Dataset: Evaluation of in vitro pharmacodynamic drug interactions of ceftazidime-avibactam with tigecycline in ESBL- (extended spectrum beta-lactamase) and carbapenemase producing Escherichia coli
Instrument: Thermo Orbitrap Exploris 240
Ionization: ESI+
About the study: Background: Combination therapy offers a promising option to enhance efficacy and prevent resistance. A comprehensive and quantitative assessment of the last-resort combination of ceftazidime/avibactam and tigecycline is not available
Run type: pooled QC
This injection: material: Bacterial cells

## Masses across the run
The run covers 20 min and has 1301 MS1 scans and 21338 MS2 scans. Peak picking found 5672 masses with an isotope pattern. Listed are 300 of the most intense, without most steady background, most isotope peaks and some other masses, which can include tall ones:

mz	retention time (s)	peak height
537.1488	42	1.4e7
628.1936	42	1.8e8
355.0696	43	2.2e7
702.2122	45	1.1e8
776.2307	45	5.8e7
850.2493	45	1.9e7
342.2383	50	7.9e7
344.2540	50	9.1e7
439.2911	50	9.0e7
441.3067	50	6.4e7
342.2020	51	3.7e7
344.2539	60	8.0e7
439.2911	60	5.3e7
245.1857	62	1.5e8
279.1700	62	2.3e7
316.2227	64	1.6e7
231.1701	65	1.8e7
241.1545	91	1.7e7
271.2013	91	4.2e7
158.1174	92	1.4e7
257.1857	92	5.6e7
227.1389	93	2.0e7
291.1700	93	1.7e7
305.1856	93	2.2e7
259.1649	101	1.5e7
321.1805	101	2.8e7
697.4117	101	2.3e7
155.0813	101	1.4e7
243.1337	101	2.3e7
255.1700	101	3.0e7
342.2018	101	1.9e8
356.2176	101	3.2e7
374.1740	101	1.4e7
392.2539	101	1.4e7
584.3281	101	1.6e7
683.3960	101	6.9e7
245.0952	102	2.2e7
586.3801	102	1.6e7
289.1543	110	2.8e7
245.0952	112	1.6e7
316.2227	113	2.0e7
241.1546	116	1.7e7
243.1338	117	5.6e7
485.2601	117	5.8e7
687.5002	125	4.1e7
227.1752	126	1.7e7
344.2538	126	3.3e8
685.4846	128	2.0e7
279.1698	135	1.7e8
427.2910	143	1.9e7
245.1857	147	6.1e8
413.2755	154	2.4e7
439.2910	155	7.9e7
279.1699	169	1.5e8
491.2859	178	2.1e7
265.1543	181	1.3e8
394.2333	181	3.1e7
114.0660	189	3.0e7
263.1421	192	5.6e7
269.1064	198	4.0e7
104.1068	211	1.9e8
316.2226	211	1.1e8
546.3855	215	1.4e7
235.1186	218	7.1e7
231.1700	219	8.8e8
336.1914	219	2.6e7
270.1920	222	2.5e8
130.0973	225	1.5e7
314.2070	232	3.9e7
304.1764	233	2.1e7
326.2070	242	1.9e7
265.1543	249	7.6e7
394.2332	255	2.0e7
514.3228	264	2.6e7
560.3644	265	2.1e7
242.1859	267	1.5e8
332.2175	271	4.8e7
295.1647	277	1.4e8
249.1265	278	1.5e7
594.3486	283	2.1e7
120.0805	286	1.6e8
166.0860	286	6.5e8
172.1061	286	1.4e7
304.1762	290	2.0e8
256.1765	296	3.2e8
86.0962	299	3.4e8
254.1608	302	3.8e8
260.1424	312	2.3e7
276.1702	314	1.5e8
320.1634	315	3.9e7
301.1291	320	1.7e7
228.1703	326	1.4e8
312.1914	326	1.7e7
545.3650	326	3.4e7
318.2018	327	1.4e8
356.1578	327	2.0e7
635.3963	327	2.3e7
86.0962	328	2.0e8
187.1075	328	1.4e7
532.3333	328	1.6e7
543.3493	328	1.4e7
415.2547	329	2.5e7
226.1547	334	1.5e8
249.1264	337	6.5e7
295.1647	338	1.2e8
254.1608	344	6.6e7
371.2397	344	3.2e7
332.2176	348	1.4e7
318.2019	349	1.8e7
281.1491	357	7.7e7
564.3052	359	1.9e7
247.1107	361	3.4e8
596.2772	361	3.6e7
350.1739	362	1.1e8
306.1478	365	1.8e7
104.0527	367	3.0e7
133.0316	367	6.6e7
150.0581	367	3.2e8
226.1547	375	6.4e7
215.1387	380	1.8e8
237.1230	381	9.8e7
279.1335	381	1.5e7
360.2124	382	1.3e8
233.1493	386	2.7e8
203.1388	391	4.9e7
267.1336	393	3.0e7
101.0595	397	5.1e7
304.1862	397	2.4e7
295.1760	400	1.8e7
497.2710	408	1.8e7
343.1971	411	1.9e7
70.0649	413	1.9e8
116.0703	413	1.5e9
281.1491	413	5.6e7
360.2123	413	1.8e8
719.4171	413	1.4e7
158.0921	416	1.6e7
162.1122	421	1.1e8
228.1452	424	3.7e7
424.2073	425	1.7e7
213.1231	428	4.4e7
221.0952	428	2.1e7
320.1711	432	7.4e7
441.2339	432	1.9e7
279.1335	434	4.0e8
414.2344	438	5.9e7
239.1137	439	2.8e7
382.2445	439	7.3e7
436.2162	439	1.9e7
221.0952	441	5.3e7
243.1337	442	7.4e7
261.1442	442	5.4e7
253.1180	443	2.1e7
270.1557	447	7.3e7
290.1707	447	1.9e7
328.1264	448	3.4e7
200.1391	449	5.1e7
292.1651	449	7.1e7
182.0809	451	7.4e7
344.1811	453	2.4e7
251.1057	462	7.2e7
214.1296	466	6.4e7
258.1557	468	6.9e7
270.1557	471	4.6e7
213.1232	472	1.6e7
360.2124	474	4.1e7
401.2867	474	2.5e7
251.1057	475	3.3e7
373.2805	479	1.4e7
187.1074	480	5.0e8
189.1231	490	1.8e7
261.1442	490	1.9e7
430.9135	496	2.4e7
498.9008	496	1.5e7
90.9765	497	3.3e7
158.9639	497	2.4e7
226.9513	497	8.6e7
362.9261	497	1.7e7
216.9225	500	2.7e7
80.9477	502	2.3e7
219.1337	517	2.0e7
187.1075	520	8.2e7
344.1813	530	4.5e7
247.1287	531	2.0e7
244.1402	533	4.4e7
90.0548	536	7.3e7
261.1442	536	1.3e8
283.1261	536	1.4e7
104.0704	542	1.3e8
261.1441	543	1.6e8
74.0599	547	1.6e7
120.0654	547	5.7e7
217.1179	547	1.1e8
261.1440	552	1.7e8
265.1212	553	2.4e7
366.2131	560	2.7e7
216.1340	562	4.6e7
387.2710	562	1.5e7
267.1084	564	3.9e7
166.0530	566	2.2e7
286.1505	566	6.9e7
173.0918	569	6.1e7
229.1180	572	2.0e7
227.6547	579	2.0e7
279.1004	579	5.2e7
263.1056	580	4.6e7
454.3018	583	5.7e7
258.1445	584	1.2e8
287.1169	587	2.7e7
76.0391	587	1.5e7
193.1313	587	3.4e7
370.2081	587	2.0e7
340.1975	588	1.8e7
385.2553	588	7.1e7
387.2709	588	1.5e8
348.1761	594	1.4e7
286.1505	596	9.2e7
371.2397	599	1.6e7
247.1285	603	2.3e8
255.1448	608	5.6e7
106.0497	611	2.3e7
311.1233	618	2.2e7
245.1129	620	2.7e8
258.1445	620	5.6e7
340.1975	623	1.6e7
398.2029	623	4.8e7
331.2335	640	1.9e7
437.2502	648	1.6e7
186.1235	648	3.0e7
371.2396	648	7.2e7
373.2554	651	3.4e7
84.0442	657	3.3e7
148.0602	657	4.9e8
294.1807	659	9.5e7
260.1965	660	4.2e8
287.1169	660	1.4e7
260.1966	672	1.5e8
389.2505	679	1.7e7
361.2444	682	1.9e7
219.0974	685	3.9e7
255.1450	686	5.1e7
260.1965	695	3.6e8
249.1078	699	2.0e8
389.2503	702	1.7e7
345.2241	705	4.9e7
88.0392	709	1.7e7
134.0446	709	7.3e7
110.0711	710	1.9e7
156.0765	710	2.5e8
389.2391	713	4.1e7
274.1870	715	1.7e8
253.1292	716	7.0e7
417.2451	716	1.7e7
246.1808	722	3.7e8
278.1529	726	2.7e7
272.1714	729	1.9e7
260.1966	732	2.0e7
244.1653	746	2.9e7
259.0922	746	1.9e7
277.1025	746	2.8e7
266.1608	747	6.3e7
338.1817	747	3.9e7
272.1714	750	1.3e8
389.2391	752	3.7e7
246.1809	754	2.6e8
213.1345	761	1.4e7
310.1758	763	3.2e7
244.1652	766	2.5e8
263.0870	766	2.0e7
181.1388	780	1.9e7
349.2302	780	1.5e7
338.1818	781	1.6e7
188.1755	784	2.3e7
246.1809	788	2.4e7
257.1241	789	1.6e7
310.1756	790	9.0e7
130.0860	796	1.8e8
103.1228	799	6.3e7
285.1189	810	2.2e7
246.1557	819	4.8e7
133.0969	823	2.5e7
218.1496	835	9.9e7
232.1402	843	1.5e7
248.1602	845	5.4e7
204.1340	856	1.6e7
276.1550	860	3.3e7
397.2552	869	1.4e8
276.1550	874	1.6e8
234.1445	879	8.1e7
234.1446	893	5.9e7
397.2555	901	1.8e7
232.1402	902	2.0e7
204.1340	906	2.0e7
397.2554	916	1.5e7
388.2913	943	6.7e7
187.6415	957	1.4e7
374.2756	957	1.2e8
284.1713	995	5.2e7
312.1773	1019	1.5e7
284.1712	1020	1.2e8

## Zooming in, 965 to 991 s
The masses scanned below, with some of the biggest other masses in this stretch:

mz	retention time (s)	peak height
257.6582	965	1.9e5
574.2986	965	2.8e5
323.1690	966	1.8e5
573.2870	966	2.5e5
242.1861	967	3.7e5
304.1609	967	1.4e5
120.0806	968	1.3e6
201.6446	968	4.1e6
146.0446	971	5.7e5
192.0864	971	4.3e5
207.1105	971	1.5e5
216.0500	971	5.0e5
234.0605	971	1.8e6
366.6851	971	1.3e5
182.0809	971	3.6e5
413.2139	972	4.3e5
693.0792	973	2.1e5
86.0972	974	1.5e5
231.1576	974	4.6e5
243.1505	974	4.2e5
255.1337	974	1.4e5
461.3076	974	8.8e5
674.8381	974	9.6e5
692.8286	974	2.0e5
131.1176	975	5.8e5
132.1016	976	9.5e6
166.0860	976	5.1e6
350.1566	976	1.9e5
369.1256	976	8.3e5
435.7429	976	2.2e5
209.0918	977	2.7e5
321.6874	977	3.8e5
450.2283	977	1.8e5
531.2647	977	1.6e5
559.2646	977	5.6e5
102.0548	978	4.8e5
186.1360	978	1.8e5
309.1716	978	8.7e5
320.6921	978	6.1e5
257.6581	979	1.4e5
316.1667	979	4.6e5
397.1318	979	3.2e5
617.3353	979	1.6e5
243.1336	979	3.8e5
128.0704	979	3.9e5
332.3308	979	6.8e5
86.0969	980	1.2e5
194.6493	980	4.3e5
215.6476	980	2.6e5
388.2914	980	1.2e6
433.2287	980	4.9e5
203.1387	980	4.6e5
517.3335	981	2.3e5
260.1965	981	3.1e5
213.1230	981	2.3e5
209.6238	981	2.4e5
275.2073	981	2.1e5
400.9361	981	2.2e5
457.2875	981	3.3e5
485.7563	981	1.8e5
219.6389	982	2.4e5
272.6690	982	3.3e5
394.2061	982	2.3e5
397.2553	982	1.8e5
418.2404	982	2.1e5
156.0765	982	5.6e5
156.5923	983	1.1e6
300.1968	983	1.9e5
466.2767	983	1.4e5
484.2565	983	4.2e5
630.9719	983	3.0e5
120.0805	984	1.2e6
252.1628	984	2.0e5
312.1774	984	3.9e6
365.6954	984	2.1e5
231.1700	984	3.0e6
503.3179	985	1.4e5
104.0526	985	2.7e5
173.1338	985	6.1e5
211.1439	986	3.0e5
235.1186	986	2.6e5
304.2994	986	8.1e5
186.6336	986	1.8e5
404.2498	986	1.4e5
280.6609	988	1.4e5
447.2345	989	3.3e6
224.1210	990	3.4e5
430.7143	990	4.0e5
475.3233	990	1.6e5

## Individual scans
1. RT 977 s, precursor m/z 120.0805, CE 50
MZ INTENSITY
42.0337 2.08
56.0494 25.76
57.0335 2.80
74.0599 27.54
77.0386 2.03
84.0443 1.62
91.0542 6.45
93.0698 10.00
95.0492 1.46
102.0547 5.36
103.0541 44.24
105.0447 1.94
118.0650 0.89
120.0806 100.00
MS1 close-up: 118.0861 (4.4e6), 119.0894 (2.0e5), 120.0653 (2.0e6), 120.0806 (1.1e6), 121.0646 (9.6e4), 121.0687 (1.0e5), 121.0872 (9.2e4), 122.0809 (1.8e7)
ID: Composition C8H10N+; not identified further. Possibly formed in the source.
Fragment ions: m/z 120.0806 C8H10N+ (precursor); m/z 103.0541 C8H7+; m/z 93.0698 C7H9+; m/z 91.0542 C7H7+; m/z 77.0386 C6H5+; m/z 56.0494 C3H6N+; m/z 42.0337 C2H4N+

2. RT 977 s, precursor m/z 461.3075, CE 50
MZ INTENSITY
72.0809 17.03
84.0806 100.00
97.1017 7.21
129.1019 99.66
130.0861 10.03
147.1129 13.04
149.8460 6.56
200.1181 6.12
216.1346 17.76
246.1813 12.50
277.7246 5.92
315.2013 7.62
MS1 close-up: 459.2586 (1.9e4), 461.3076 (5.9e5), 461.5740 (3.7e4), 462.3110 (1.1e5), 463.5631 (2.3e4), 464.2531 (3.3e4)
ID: Likely formula C20H40N6O6 ([M+H]+, ion C20H41N6O6+).
Possible structures for C20H40N6O6 [M+H]+ (probability): 0.19 CC(C)C(NC(=O)C(CCCCN)NC(=O)C(N)CO)C(=O)NC(CCCCN)C(=O)O (in silico); 0.81 other
Fragment ions: m/z 315.2013 C14H27N4O4+; m/z 246.1813 C11H24N3O3+; m/z 216.1346 C9H18N3O3+; m/z 200.1181 C12H14N3+; m/z 147.1129 C6H15N2O2+; m/z 130.0861 C6H12NO2+; m/z 129.1019 C6H13N2O+; m/z 97.1017 C7H13+; m/z 84.0806 C5H10N+; m/z 72.0809 C4H10N+

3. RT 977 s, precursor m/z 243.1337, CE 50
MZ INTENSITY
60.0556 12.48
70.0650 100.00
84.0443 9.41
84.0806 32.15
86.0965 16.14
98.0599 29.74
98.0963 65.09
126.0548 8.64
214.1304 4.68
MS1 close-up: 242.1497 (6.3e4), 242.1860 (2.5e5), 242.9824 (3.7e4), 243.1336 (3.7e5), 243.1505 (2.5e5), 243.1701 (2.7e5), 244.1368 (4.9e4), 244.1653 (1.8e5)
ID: Likely formula C11H18N2O4 ([M+H]+, ion C11H19N2O4+). Class: Carboxylic acids and derivatives.
Fragment ions: m/z 126.0548 C6H8NO2+; m/z 98.0963 C6H12N+; m/z 98.0599 C5H8NO+; m/z 86.0965 C5H12N+; m/z 84.0806 C5H10N+; m/z 84.0443 C4H6NO+; m/z 70.0650 C4H8N+

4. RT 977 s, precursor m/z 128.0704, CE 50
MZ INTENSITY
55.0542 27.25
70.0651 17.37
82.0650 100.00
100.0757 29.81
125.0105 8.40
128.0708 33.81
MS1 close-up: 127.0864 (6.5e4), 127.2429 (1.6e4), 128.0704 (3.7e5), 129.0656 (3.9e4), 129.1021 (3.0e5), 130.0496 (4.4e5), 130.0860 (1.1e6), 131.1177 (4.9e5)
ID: Composition C6H10NO2+; not identified further.
Possible structures (probability): 0.31 O=C(O)C1=NCCCC1 as [M+H]+; 0.07 Isoguvacine, O=C(O)C1=CCNCC1 as [M+H]+; 0.04 O=C(O)C1CCC(O)CN1 as [M+H-H2O]+; 0.04 4-Methylene-proline, C=C1CNC(C(=O)O)C1 as [M+H]+; 0.54 other
Fragment ions: m/z 128.0708 C6H10NO2+ (precursor); m/z 100.0757 C5H10NO+; m/z 82.0650 C5H8N+; m/z 70.0651 C4H8N+; m/z 55.0542 C4H7+

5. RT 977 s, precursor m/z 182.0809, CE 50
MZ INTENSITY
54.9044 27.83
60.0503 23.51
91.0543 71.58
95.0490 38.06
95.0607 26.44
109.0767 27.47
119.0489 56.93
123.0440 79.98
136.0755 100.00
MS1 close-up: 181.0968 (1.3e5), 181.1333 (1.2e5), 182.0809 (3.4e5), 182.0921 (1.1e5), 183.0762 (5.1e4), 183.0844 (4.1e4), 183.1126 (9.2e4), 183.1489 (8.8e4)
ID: Level 3: C9H11NO3 | [M+H]+ | Tyrosine or isomer | NC(Cc1ccc(O)cc1)C(=O)O. Class: Organic acids and derivatives / Carboxylic acids and derivatives.
Fragment ions: m/z 136.0755 C8H10NO+; m/z 123.0440 C7H7O2+; m/z 119.0489 C8H7O+; m/z 95.0490 C6H7O+; m/z 91.0543 C7H7+

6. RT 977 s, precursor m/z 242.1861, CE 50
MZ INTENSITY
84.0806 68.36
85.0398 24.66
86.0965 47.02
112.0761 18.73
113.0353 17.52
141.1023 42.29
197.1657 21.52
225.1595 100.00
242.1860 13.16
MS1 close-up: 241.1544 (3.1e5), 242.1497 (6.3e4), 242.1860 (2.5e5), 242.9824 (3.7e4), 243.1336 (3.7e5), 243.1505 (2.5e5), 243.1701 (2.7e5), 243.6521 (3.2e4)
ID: Likely formula C12H23N3O2 ([M+H]+, ion C12H24N3O2+).
Possible structures for C12H23N3O2 [M+H]+ (probability): 0.29 3-(4-aminobutyl)-6-(2-methylpropyl)piperazine-2,5-dione, CC(C)CC1NC(=O)C(CCCCN)NC1=O; 0.10 3-(4-aminobutyl)-6-[(2S)-butan-2-yl]piperazine-2,5-dione, CCC(C)C1NC(=O)C(CCCCN)NC1=O (in silico); 0.61 other
Fragment ions: m/z 242.1860 C12H24N3O2+ (precursor); m/z 225.1595 C12H21N2O2+; m/z 141.1023 C7H13N2O+; m/z 113.0353 C4H5N2O2+; m/z 112.0761 C6H10NO+; m/z 86.0965 C5H12N+; m/z 85.0398 C3H5N2O+; m/z 84.0806 C5H10N+

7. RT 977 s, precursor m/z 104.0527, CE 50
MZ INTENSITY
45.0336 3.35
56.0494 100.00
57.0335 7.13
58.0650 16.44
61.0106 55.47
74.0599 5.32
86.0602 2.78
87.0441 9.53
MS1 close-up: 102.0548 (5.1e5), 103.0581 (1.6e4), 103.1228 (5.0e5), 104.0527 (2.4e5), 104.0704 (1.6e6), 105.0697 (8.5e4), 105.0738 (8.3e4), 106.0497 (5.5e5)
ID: Composition C4H10NS+; not identified further. Possibly formed in the source.
Fragment ions: m/z 61.0106 C2H5S+; m/z 58.0650 C3H8N+; m/z 56.0494 C3H6N+

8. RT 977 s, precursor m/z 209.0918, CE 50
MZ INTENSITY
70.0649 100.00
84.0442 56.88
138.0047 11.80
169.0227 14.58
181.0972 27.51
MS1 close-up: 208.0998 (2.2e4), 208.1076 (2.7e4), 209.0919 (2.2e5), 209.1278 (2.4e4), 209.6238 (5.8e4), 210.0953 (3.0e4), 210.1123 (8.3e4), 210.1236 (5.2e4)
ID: Composition C10H13N2O3+; not identified further.
Possible structures for C10H14N2O4 [M+H-H2O]+ (probability): 0.15 PyroGlu-Pro, O=C1CCC(C(=O)N2CCCC2C(=O)O)N1; 0.85 other
Fragment ions: m/z 181.0972 C9H13N2O2+; m/z 84.0442 C4H6NO+; m/z 70.0649 C4H8N+

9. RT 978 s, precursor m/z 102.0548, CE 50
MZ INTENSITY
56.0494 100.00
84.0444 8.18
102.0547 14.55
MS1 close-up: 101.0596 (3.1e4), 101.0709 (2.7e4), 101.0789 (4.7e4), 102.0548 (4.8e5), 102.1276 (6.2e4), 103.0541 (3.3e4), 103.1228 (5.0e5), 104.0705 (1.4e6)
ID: Composition C4H8NO2+; not identified further. Possibly formed in the source.
Fragment ions: m/z 102.0547 C4H8NO2+ (precursor); m/z 84.0444 C4H6NO+; m/z 56.0494 C3H6N+

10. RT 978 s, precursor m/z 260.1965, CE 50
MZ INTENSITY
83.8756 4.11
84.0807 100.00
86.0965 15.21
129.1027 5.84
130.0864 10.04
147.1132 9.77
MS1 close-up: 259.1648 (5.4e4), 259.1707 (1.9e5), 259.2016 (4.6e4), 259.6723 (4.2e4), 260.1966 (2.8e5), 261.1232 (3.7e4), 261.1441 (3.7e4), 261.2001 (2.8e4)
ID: H-Lys-Leu-OH, C12H25N3O3, [M+H]+, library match (level 2). SMILES CC(C)CC(NC(=O)C(N)CCCCN)C(=O)O Ambiguous: Lysyl-Isoleucine (CCC(C)C(NC(=O)C(N)CCCCN)C(=O)O) fits too. (Organic acids and derivatives > Carboxylic acids and derivatives).
Fragment ions: m/z 147.1132 C6H15N2O2+; m/z 130.0864 C6H12NO2+; m/z 129.1027 C6H13N2O+; m/z 86.0965 C5H12N+; m/z 84.0807 C5H10N+

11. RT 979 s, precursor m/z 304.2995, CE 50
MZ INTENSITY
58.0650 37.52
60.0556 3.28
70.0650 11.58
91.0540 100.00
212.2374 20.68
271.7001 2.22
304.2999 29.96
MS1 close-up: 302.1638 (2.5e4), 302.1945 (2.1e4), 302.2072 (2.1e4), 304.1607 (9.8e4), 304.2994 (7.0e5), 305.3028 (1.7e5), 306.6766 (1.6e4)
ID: Composition C21H38N+; not identified further.
Fragment ions: m/z 304.2999 C21H38N+ (precursor); m/z 212.2374 C14H30N+; m/z 91.0540 C7H7+; m/z 70.0650 C4H8N+; m/z 58.0650 C3H8N+

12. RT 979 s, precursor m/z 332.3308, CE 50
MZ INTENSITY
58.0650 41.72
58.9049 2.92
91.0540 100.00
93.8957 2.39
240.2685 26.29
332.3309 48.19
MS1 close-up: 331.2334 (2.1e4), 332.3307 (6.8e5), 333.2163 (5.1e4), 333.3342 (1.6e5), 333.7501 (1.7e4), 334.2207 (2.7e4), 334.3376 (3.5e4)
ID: Composition C23H42N+; not identified further.
Fragment ions: m/z 332.3309 C23H42N+ (precursor); m/z 240.2685 C16H34N+; m/z 91.0540 C7H7+; m/z 58.0650 C3H8N+

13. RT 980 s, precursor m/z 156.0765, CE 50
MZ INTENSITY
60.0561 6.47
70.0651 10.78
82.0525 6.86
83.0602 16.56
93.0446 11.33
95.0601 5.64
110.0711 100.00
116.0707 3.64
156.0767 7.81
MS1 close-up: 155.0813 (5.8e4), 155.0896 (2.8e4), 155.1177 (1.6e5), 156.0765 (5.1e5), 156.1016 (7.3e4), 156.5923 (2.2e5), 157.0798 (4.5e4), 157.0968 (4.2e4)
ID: [M+H]+, C6H9N3O2, NC(Cc1cnc[nH]1)C(=O)O, histidine [level 2]. Compound class: Organic acids and derivatives > Carboxylic acids and derivatives.
Fragment ions: m/z 156.0767 C6H10N3O2+ (precursor); m/z 110.0711 C5H8N3+ histidine immonium; m/z 95.0601 C5H7N2+; m/z 93.0446 C5H5N2+; m/z 83.0602 C4H7N2+ (*Cc1cnc[nH]1)

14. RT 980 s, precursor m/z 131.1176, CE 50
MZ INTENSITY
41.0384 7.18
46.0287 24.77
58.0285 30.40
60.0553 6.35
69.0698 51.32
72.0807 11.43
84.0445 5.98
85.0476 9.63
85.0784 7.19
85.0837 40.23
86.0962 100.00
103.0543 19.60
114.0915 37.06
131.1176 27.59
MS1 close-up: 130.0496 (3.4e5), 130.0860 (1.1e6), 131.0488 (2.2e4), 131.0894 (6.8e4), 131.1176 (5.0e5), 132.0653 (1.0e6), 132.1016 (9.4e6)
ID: Likely formula C6H14N2O ([M+H]+, ion C6H15N2O+). Class: Carboxylic acids and derivatives.
Possible structures for C6H14N2O [M+H]+ (probability): 0.45 N-(5-aminopentyl)formamide, NCCCCCNC=O; 0.55 other
Fragment ions: m/z 131.1176 C6H15N2O+ (precursor); m/z 114.0915 C6H12NO+; m/z 86.0962 C5H12N+; m/z 72.0807 C4H10N+; m/z 69.0698 C5H9+; m/z 58.0285 C2H4NO+; m/z 46.0287 CH4NO+; m/z 41.0384 C3H5+

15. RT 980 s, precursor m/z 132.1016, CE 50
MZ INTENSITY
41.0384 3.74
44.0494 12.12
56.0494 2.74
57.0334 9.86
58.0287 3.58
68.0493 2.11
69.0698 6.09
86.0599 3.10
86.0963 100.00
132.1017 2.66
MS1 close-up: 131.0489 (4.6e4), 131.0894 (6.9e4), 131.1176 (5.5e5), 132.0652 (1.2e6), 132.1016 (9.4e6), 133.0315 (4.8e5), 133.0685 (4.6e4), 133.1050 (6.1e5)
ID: Tentative: Leucine (C6H13NO2, [M+H]+), CC(C)CC(N)C(=O)O, or a close isomer. Alternative with the same formula: Norleucine (CCCCC(N)C(=O)O). (Carboxylic acids and derivatives).
Fragment ions: m/z 132.1017 C6H14NO2+ (precursor); m/z 86.0963 C5H12N+; m/z 69.0698 C5H9+; m/z 44.0494 C2H6N+; m/z 41.0384 C3H5+

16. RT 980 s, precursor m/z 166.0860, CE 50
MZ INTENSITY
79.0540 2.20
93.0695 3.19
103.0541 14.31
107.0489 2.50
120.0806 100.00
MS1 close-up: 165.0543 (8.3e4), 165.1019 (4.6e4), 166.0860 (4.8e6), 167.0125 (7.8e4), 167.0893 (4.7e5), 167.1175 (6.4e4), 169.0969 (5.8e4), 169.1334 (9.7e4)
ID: [M+H]+ of Phenylalanine (C9H11NO2); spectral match. NC(Cc1ccccc1)C(=O)O. Belongs to Organic acids and derivatives > Carboxylic acids and derivatives.
Fragment ions: m/z 120.0806 C8H10N+; m/z 107.0489 C7H7O+; m/z 103.0541 C8H7+; m/z 93.0695 C7H9+; m/z 79.0540 C6H7+

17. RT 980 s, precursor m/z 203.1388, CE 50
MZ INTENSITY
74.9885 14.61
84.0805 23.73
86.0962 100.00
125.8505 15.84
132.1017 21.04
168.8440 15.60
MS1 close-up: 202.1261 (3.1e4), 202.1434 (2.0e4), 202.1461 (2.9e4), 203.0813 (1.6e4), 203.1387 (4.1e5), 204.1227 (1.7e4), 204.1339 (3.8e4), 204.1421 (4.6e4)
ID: Likely formula C9H18N2O3 ([M+H]+, ion C9H19N2O3+). Class: Carboxylic acids and derivatives.
Possible structures for C9H18N2O3 [M+H]+ (probability): 0.38 Ala-Leu, CC(C)CC(NC(=O)C(C)N)C(=O)O; 0.10 Ala-Ile, CCC(C)C(NC(=O)C(C)N)C(=O)O; 0.52 other
Fragment ions: m/z 132.1017 C6H14NO2+; m/z 86.0962 C5H12N+; m/z 84.0805 C5H10N+

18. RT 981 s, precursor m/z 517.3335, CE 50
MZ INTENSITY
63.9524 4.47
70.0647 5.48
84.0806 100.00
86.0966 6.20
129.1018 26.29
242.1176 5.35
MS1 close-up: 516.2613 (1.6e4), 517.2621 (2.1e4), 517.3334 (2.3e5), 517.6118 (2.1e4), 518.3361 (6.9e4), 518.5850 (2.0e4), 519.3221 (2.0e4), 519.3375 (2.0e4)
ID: Composition C23H45N6O7+; not identified further.
Fragment ions: m/z 242.1176 C15H16NO2+; m/z 129.1018 C6H13N2O+; m/z 86.0966 C5H12N+; m/z 84.0806 C5H10N+; m/z 70.0647 C4H8N+

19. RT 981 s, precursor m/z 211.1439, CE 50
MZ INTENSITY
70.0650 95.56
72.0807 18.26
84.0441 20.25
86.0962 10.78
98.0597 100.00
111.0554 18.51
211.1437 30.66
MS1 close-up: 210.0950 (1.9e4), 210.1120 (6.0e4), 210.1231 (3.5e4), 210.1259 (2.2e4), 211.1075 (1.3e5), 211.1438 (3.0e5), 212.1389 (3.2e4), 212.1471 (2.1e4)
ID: Composition C11H19N2O2+; not identified further.
Fragment ions: m/z 211.1437 C11H19N2O2+ (precursor); m/z 111.0554 C5H7N2O+; m/z 98.0597 C5H8NO+; m/z 86.0962 C5H12N+; m/z 84.0441 C4H6NO+; m/z 72.0807 C4H10N+; m/z 70.0650 C4H8N+

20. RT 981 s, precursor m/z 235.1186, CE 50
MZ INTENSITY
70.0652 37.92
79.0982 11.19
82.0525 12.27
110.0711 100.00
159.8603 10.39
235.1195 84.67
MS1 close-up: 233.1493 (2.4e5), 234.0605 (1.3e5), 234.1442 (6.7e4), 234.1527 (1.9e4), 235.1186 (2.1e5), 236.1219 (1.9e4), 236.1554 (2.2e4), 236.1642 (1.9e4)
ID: [M+H]+ of C11H14N4O2: Cyclo(his-pro), O=C1C(Cc2cnc[nH]2)N=C(O)C2CCCN12. Class: Carboxylic acids and derivatives.
Possible structures for C11H14N4O2 [M+H]+ (probability): 0.96 Cyclo(his-pro), O=C1C(Cc2cnc[nH]2)N=C(O)C2CCCN12; 0.04 other
Fragment ions: m/z 235.1195 C11H15N4O2+ (precursor); m/z 110.0711 C5H8N3+ histidine immonium; m/z 70.0652 C4H8N+ pyrrolinium (proline/pyrrolidine immonium)

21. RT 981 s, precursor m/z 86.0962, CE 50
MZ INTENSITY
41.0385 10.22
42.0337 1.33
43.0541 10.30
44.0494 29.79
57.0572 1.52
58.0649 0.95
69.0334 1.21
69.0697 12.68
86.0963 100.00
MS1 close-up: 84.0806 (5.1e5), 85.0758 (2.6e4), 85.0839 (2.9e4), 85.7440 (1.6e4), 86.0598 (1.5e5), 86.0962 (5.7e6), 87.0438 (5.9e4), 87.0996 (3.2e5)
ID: Composition C5H12N+; not identified further. Possibly formed in the source.
Fragment ions: m/z 86.0963 C5H12N+ (precursor); m/z 69.0697 C5H9+; m/z 44.0494 C2H6N+; m/z 43.0541 C3H7+; m/z 42.0337 C2H4N+; m/z 41.0385 C3H5+

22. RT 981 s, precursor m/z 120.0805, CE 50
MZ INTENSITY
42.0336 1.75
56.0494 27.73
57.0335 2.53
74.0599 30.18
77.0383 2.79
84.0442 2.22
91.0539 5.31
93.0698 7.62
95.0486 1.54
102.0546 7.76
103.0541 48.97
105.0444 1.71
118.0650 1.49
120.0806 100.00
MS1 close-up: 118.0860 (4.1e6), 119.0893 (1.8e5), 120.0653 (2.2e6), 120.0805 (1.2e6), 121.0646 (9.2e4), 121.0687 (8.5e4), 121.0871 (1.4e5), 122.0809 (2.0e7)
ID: Composition C8H10N+; not identified further. Possibly formed in the source.
Fragment ions: m/z 120.0806 C8H10N+ (precursor); m/z 103.0541 C8H7+; m/z 93.0698 C7H9+; m/z 91.0539 C7H7+; m/z 77.0383 C6H5+; m/z 56.0494 C3H6N+

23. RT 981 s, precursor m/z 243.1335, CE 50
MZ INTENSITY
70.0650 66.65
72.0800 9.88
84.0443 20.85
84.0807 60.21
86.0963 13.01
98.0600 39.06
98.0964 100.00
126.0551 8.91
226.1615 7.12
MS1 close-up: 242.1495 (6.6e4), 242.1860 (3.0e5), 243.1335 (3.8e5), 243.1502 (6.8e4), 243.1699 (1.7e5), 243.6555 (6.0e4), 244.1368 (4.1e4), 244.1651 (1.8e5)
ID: Composition C11H19N2O4+; not identified further.
Fragment ions: m/z 126.0551 C6H8NO2+; m/z 98.0964 C6H12N+; m/z 98.0600 C5H8NO+; m/z 86.0963 C5H12N+; m/z 84.0807 C5H10N+; m/z 84.0443 C4H6NO+; m/z 72.0800 C4H10N+; m/z 70.0650 C4H8N+

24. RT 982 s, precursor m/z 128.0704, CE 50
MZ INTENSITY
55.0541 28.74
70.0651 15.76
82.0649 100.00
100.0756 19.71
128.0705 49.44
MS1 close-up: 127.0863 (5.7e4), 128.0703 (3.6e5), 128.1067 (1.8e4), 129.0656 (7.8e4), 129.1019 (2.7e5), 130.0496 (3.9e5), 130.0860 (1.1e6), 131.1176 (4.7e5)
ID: Composition C6H10NO2+; not identified further.
Possible structures (probability): 0.31 O=C(O)C1=NCCCC1 as [M+H]+; 0.07 Isoguvacine, O=C(O)C1=CCNCC1 as [M+H]+; 0.04 O=C(O)C1CCC(O)CN1 as [M+H-H2O]+; 0.04 4-Methylene-proline, C=C1CNC(C(=O)O)C1 as [M+H]+; 0.54 other
Fragment ions: m/z 128.0705 C6H10NO2+ (precursor); m/z 100.0756 C5H10NO+; m/z 82.0649 C5H8N+; m/z 70.0651 C4H8N+; m/z 55.0541 C4H7+

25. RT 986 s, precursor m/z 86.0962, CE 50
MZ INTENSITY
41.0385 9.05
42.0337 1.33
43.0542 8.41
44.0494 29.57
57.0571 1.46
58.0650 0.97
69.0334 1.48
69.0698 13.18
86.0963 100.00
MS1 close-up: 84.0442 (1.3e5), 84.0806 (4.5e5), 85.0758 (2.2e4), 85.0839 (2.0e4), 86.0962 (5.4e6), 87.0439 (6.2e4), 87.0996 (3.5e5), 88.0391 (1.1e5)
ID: Composition C5H12N+; not identified further. Possibly formed in the source.
Fragment ions: m/z 86.0963 C5H12N+ (precursor); m/z 69.0698 C5H9+; m/z 44.0494 C2H6N+; m/z 43.0542 C3H7+; m/z 42.0337 C2H4N+; m/z 41.0385 C3H5+

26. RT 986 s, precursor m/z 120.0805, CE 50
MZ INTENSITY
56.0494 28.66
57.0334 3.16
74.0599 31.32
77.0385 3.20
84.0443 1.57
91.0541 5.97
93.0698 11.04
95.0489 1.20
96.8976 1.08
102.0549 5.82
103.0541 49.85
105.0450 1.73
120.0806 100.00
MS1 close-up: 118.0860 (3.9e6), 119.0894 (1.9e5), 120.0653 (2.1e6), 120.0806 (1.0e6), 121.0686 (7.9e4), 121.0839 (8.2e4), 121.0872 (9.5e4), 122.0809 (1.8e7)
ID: Composition C8H10N+; not identified further. Possibly formed in the source.
Fragment ions: m/z 120.0806 C8H10N+ (precursor); m/z 103.0541 C8H7+; m/z 93.0698 C7H9+; m/z 91.0541 C7H7+; m/z 77.0385 C6H5+; m/z 56.0494 C3H6N+

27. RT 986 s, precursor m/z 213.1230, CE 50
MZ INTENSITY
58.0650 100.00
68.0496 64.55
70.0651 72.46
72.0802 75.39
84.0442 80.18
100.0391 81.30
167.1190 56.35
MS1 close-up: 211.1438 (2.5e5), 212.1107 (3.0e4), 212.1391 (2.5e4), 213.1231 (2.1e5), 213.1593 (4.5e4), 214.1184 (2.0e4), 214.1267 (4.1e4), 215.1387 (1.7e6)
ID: Composition C10H17N2O3+; not identified further.
Fragment ions: m/z 100.0391 C4H6NO2+; m/z 84.0442 C4H6NO+; m/z 72.0802 C4H10N+; m/z 70.0651 C4H8N+; m/z 68.0496 C4H6N+; m/z 58.0650 C3H8N+

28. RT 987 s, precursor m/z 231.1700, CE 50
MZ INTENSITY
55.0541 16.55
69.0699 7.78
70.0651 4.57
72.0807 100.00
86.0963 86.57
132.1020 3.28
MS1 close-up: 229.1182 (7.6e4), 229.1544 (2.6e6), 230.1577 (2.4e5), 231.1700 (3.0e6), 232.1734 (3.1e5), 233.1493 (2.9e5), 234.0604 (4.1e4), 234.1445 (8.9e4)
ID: Level 2: ValylIsoleucine | C11H22N2O3 | [M+H]+ | C(NC(=O)C(N)C(C)C)(C(=O)O)C(C)CC Regioisomers cannot be ruled out by MS2.
Fragment ions: m/z 132.1020 C6H14NO2+; m/z 86.0963 C5H12N+; m/z 72.0807 C4H10N+; m/z 70.0651 C4H8N+; m/z 55.0541 C4H7+

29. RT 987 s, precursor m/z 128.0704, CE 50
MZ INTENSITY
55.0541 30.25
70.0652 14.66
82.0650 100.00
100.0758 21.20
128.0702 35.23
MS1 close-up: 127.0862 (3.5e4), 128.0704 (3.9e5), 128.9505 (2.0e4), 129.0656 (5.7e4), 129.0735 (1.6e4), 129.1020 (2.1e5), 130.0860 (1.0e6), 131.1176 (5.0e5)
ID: Composition C6H10NO2+; not identified further.
Possible structures (probability): 0.31 O=C(O)C1=NCCCC1 as [M+H]+; 0.07 Isoguvacine, O=C(O)C1=CCNCC1 as [M+H]+; 0.04 O=C(O)C1CCC(O)CN1 as [M+H-H2O]+; 0.04 4-Methylene-proline, C=C1CNC(C(=O)O)C1 as [M+H]+; 0.54 other
Fragment ions: m/z 128.0702 C6H10NO2+ (precursor); m/z 100.0758 C5H10NO+; m/z 82.0650 C5H8N+; m/z 70.0652 C4H8N+; m/z 55.0541 C4H7+

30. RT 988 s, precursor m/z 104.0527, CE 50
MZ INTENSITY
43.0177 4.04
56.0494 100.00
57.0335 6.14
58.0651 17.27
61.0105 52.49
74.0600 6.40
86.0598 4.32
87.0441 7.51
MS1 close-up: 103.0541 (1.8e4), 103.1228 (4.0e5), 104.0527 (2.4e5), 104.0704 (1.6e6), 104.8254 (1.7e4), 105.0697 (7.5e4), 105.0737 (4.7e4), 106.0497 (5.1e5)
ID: Composition C4H10NS+; not identified further. Possibly formed in the source.
Fragment ions: m/z 61.0105 C2H5S+; m/z 58.0651 C3H8N+; m/z 56.0494 C3H6N+

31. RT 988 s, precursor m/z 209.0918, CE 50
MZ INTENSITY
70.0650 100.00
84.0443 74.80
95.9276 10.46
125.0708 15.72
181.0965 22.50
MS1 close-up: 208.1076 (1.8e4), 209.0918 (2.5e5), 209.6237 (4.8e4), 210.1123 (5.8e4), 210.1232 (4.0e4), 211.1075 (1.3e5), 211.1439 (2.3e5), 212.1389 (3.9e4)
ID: Composition C10H13N2O3+; not identified further. Class: Carboxylic acids and derivatives.
Possible structures (probability): 0.21 1,7-diazatricyclo[7.3.0.03,7]dodecane-2,6,8-trione, O=C1C2CCC(=O)N2C(=O)C2CCCN12 as [M+H]+; 0.10 Cyclo(Pro-Glu), O=C(O)CCC1NC(=O)C2CCCN2C1=O as [M+H-H2O]+; 0.06 PyroGlu-Pro, O=C1CCC(C(=O)N2CCCC2C(=O)O)N1 as [M+H-H2O]+; 0.63 other
Fragment ions: m/z 181.0965 C9H13N2O2+; m/z 125.0708 C6H9N2O+; m/z 84.0443 C4H6NO+; m/z 70.0650 C4H8N+

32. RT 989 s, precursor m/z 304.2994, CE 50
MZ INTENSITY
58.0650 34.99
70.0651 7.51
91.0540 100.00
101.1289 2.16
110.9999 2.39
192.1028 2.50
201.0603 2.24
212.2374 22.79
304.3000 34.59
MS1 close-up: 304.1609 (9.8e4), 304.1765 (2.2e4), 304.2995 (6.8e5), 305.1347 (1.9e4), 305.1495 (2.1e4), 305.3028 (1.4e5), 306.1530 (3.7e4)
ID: Benzododecinium, CCCCCCCCCCCC[N+](C)(C)Cc1ccccc1 or a close isomer (C21H38N, [M]+).
Fragment ions: m/z 304.3000 C21H38N+ (precursor); m/z 212.2374 C14H30N+; m/z 91.0540 C7H7+; m/z 70.0651 C4H8N+; m/z 58.0650 C3H8N+

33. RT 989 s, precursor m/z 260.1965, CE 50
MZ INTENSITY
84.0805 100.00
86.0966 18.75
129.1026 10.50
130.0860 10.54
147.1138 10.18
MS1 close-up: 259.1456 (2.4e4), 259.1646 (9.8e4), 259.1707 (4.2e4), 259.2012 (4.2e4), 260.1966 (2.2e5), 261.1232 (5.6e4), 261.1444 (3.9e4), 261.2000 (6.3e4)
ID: C12H25N3O3, seen as [M+H]+. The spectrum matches H-Lys-Leu-OH, CC(C)CC(NC(=O)C(N)CCCCN)C(=O)O (MSI level 2). Could also be Lysyl-Isoleucine (CCC(C)C(NC(=O)C(N)CCCCN)C(=O)O). Class: Organic acids and derivatives > Carboxylic acids and derivatives.
Fragment ions: m/z 130.0860 C6H12NO2+; m/z 129.1026 C6H13N2O+; m/z 86.0966 C5H12N+; m/z 84.0805 C5H10N+

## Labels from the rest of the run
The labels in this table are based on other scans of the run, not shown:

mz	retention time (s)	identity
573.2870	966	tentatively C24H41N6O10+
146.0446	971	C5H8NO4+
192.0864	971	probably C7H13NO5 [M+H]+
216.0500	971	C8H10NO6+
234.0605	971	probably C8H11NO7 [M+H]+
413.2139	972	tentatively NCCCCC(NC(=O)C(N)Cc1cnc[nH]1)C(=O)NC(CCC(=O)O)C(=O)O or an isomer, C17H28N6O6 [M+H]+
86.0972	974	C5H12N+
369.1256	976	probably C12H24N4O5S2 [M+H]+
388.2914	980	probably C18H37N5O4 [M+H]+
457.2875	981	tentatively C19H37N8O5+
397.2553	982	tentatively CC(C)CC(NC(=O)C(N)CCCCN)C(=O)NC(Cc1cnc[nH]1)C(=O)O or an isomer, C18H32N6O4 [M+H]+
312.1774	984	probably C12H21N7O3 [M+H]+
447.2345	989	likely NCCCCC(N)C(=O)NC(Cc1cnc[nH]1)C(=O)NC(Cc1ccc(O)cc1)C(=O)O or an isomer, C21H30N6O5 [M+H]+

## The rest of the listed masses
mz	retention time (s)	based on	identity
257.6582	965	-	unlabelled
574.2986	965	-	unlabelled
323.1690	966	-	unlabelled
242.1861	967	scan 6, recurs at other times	probably C12H23N3O2 [M+H]+ (perhaps background, or a peak's tail)
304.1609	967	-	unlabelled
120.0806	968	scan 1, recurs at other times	C8H10N+ (perhaps background, or a peak's tail)
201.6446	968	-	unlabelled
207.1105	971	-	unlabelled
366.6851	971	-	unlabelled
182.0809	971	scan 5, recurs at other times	tentatively Tyrosine or an isomer, C9H11NO3 [M+H]+ (perhaps background, or a peak's tail)
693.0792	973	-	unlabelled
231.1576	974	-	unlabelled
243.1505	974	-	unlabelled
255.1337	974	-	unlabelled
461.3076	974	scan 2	probably C20H40N6O6 [M+H]+
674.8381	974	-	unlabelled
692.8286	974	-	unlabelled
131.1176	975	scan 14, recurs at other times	probably C6H14N2O [M+H]+ (perhaps background, or a peak's tail)
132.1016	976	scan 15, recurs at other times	tentatively Leucine or an isomer, C6H13NO2 [M+H]+ (perhaps background, or a peak's tail)
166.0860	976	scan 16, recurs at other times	putatively Phenylalanine, C9H11NO2 [M+H]+ (perhaps background, or a peak's tail)
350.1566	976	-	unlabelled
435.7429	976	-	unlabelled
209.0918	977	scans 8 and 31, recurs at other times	C10H13N2O3+ (perhaps background, or a peak's tail)
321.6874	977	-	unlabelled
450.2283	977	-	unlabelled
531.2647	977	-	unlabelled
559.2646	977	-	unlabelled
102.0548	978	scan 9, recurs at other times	C4H8NO2+ (perhaps background, or a peak's tail)
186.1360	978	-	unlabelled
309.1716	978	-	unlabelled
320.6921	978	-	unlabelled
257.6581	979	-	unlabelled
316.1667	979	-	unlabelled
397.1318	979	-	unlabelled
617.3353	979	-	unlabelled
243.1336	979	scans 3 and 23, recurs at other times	probably C11H18N2O4 [M+H]+ (perhaps background, or a peak's tail)
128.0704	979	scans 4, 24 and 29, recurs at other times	C6H10NO2+ (perhaps background, or a peak's tail)
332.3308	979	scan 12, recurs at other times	C23H42N+ (perhaps background, or a peak's tail)
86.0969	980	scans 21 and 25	C5H12N+
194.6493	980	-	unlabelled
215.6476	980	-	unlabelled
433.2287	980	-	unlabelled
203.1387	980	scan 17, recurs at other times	probably C9H18N2O3 [M+H]+ (perhaps background, or a peak's tail)
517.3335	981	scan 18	C23H45N6O7+
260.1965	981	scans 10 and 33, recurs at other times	putatively H-Lys-Leu-OH or an isomer, C12H25N3O3 [M+H]+ (perhaps background, or a peak's tail)
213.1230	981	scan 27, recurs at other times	C10H17N2O3+ (perhaps background, or a peak's tail)
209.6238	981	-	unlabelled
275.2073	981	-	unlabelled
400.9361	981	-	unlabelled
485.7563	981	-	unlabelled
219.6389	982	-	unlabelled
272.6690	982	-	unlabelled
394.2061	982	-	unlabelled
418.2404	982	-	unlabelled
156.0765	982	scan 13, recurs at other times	putatively histidine, C6H9N3O2 [M+H]+ (perhaps background, or a peak's tail)
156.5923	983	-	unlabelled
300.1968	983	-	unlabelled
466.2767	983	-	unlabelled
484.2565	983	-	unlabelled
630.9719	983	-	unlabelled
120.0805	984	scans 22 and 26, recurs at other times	C8H10N+ (perhaps background, or a peak's tail)
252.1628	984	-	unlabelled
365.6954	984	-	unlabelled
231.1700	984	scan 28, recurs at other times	putatively ValylIsoleucine or an isomer, C11H22N2O3 [M+H]+ (perhaps background, or a peak's tail)
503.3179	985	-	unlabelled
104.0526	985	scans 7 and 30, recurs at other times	C4H10NS+ (perhaps background, or a peak's tail)
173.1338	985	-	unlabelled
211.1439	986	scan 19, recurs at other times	C11H19N2O2+ (perhaps background, or a peak's tail)
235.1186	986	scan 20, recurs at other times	Cyclo(his-pro), C11H14N4O2 [M+H]+ (perhaps background, or a peak's tail)
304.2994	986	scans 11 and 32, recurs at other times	Benzododecinium or an isomer, C21H38N [M]+, usually a lab contaminant (perhaps background, or a peak's tail)
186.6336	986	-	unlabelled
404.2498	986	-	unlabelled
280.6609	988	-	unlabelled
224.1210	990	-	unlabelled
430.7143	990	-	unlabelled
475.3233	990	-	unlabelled